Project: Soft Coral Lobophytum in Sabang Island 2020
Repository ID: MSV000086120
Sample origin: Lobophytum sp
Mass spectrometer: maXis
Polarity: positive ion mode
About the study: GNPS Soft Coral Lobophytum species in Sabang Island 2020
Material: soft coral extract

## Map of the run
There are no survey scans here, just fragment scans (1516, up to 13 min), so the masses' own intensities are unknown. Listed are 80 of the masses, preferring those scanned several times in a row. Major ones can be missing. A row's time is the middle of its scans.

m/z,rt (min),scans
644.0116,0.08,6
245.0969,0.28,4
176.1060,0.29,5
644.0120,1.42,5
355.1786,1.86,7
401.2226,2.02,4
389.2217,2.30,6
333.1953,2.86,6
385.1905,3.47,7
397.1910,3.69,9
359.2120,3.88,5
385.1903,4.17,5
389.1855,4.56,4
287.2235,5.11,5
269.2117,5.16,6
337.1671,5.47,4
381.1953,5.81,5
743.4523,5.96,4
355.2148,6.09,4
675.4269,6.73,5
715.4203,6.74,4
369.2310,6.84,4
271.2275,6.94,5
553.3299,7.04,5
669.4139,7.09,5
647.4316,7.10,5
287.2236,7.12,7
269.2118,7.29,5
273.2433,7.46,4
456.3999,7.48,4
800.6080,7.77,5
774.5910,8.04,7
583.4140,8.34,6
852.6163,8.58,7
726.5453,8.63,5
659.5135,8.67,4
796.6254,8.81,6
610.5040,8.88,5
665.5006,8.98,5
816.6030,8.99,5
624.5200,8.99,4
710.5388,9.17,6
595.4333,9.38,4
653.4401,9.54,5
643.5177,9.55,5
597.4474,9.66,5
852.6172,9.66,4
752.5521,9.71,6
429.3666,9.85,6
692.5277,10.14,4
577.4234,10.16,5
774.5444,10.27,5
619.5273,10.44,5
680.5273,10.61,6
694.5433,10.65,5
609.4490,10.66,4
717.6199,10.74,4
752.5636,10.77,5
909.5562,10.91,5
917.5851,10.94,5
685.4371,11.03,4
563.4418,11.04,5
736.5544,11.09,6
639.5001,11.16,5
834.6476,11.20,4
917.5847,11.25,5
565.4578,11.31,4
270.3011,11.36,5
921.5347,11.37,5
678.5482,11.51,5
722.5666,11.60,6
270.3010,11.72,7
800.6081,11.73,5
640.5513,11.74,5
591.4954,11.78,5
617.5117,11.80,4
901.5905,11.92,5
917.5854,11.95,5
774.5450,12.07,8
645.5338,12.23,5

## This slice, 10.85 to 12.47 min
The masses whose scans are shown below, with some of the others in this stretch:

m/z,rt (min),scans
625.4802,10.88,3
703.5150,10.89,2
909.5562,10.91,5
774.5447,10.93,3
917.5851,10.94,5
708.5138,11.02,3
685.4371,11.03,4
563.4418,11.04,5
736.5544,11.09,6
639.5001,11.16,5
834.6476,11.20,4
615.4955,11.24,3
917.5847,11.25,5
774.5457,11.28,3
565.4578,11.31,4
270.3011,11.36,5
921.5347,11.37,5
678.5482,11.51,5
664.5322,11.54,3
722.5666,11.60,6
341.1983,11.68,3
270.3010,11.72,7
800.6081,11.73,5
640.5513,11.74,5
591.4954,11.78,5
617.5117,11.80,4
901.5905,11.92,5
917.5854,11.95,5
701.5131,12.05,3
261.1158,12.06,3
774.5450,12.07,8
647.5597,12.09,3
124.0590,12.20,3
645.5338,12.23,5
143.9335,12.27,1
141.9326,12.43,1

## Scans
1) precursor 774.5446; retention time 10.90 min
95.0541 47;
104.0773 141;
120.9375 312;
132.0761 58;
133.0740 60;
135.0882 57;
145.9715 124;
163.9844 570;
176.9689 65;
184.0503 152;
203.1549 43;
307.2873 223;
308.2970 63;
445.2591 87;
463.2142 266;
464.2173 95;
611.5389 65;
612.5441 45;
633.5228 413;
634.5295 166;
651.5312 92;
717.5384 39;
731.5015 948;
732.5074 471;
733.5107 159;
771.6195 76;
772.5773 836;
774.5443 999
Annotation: Tentative composition C43H78NNaO7P+. Another ion of the same compound would help confirm this.

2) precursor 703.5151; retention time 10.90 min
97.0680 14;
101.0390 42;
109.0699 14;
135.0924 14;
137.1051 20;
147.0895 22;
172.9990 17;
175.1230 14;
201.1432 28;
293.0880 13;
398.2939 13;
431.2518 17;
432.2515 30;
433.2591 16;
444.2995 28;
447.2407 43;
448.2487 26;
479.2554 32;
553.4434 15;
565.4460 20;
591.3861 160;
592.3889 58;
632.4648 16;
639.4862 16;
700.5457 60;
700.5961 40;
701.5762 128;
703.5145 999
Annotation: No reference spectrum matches. Formula: undetermined. By mass alone: 101.0390 C8H5+.

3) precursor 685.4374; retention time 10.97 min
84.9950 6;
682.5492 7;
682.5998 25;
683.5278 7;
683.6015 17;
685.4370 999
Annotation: The ion is C42H63NaO4P+. Another ion of the same compound would help confirm this.

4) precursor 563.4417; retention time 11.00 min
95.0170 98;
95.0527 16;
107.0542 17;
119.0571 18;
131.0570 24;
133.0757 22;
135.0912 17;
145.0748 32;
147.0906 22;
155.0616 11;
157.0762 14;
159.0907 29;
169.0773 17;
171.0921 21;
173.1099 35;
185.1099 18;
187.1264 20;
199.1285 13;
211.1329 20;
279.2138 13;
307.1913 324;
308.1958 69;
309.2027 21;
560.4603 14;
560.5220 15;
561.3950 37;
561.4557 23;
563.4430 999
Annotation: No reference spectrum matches. Formula: undetermined. By mass alone: 171.0921 C11H11N2+, 135.0912 C8H11N2+, 133.0757 C8H9N2+.

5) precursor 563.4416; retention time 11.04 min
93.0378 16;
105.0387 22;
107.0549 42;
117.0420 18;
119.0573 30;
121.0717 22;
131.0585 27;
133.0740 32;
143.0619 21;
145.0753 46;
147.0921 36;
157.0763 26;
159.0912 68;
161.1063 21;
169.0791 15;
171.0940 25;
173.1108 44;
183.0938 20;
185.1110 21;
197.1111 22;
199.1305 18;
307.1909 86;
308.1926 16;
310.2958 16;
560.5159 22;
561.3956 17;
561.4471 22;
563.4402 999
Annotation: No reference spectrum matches. Formula: undetermined. By mass alone: 159.0912 C10H11N2+, 157.0763 C10H9N2+, 147.0921 C9H11N2+. Possible markers: 159.0912 (tryptophan immonium).

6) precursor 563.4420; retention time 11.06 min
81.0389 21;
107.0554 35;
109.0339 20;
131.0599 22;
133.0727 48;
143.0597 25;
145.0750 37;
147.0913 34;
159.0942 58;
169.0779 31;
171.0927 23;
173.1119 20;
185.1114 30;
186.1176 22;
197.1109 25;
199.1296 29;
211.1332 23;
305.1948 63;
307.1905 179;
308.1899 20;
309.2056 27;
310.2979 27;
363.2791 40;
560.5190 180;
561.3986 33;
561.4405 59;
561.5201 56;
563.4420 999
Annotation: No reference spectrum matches. Formula: undetermined. By mass alone: 147.0913 C9H11N2+, 131.0599 C8H7N2+.

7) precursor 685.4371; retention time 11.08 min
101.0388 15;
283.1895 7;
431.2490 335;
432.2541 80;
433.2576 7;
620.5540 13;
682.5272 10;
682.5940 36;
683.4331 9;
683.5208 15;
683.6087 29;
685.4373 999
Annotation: Likely Tris(2,4-di-tert-butylphenyl)phosphate, CC(C)(C)c1ccc(OP(=O)(Oc2ccc(C(C)(C)C)cc2C(C)(C)C)Oc2ccc(C(C)(C)C)cc2C(C)(C)C)c(C(C)(C)C)c1 (C42H63O4P, [M+Na]+). Class: Organic phosphoric acids and derivatives. Another ion of the same compound would help confirm this.
Peaks:
685.4373: precursor
101.0388: C8H5+

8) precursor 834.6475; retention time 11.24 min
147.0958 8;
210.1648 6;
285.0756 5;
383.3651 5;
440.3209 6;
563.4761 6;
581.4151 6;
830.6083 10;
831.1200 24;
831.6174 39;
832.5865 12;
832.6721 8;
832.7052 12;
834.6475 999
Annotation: Tentative composition C47H89NNaO9+. Another ion of the same compound would help confirm this.

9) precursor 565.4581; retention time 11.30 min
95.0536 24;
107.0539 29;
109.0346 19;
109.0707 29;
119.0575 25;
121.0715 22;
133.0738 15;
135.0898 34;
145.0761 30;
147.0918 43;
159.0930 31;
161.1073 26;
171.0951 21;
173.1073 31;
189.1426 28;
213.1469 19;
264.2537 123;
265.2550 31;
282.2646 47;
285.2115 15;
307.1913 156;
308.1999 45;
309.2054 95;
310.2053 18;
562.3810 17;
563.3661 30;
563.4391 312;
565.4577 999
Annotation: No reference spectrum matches. Formula: undetermined. By mass alone: 173.1073 C11H13N2+, 161.1073 C10H13N2+, 147.0918 C9H11N2+, 145.0761 C9H9N2+.

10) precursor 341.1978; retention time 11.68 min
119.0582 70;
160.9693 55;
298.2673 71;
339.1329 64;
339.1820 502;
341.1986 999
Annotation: Tentative composition C19H25N4O2+.

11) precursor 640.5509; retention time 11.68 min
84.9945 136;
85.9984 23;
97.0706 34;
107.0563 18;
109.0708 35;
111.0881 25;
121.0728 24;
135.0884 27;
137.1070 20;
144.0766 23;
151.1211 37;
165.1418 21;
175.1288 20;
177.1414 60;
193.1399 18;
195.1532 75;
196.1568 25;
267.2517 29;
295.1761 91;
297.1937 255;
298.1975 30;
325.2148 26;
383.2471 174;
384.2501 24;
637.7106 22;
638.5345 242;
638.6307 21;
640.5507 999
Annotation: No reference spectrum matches. Formula: undetermined. By mass alone: 144.0766 C5H10N3O2+, 137.1070 C8H13N2+.

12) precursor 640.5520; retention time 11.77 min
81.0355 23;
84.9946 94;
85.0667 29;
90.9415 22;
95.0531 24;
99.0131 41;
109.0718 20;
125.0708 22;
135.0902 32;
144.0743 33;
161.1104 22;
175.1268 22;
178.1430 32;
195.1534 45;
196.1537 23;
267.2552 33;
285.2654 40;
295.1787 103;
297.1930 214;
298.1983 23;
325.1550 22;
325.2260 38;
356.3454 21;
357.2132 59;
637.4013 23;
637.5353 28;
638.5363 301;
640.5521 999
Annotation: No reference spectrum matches. Tentative formulas, best first: C38H74NO6+ 0.34. By mass alone: 125.0708 C6H9N2O+.

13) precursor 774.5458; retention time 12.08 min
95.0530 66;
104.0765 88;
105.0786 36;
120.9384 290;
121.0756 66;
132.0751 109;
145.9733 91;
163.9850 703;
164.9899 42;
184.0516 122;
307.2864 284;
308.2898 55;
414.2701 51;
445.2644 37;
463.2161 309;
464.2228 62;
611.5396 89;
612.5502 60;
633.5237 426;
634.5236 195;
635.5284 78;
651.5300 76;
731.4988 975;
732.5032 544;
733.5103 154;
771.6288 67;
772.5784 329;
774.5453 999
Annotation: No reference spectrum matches. Formula: undetermined. Mass differences fit C2H8NO4P to 633.5237. By mass alone: 121.0756 C7H9N2+.

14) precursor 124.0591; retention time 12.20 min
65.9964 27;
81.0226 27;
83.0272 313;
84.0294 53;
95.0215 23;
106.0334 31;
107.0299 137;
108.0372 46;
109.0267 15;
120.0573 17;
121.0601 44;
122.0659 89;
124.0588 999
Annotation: Tentative composition C2H7N5Na+. The call may need more than this one scan.

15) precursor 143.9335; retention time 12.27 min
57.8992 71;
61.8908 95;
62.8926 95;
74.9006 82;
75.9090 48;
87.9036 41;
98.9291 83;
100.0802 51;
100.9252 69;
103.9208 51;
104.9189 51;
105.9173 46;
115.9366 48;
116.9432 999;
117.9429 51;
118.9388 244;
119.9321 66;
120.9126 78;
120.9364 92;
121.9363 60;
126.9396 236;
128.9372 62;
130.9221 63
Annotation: Reads as inorganic or metal-containing ion.

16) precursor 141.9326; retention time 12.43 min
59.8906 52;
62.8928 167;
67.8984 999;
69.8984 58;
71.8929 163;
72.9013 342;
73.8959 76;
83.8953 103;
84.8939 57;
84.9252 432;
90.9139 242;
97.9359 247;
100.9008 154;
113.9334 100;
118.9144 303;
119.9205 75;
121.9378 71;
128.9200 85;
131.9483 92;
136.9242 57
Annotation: Reads as inorganic or metal-containing ion.

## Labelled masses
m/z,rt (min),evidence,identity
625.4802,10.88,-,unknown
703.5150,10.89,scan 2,unknown
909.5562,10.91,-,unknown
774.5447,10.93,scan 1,tentatively C43H78NNaO7P+
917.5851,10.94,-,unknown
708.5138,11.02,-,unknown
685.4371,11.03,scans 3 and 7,"likely Tris(2,4-di-tert-butylphenyl)phosphate, C42H63O4P [M+Na]+, usually a lab contaminant"
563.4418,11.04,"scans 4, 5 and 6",unknown
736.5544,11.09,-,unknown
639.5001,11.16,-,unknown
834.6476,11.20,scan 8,tentatively C47H89NNaO9+
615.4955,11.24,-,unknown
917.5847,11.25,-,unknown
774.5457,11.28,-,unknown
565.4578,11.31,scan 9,unknown
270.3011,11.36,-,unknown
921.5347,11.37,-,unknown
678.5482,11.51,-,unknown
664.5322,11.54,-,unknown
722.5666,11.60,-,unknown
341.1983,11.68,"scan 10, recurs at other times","tentatively C19H25N4O2+ (perhaps background, or a peak's tail)"
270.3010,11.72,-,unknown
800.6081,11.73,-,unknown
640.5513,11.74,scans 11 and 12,unknown
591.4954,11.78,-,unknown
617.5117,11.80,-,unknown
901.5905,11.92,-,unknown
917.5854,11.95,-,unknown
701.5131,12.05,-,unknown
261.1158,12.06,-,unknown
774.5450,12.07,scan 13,unknown
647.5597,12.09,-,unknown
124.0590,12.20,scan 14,tentatively C2H7N5Na+
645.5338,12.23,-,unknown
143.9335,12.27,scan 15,probably an inorganic or metal-containing ion
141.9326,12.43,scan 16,probably an inorganic or metal-containing ion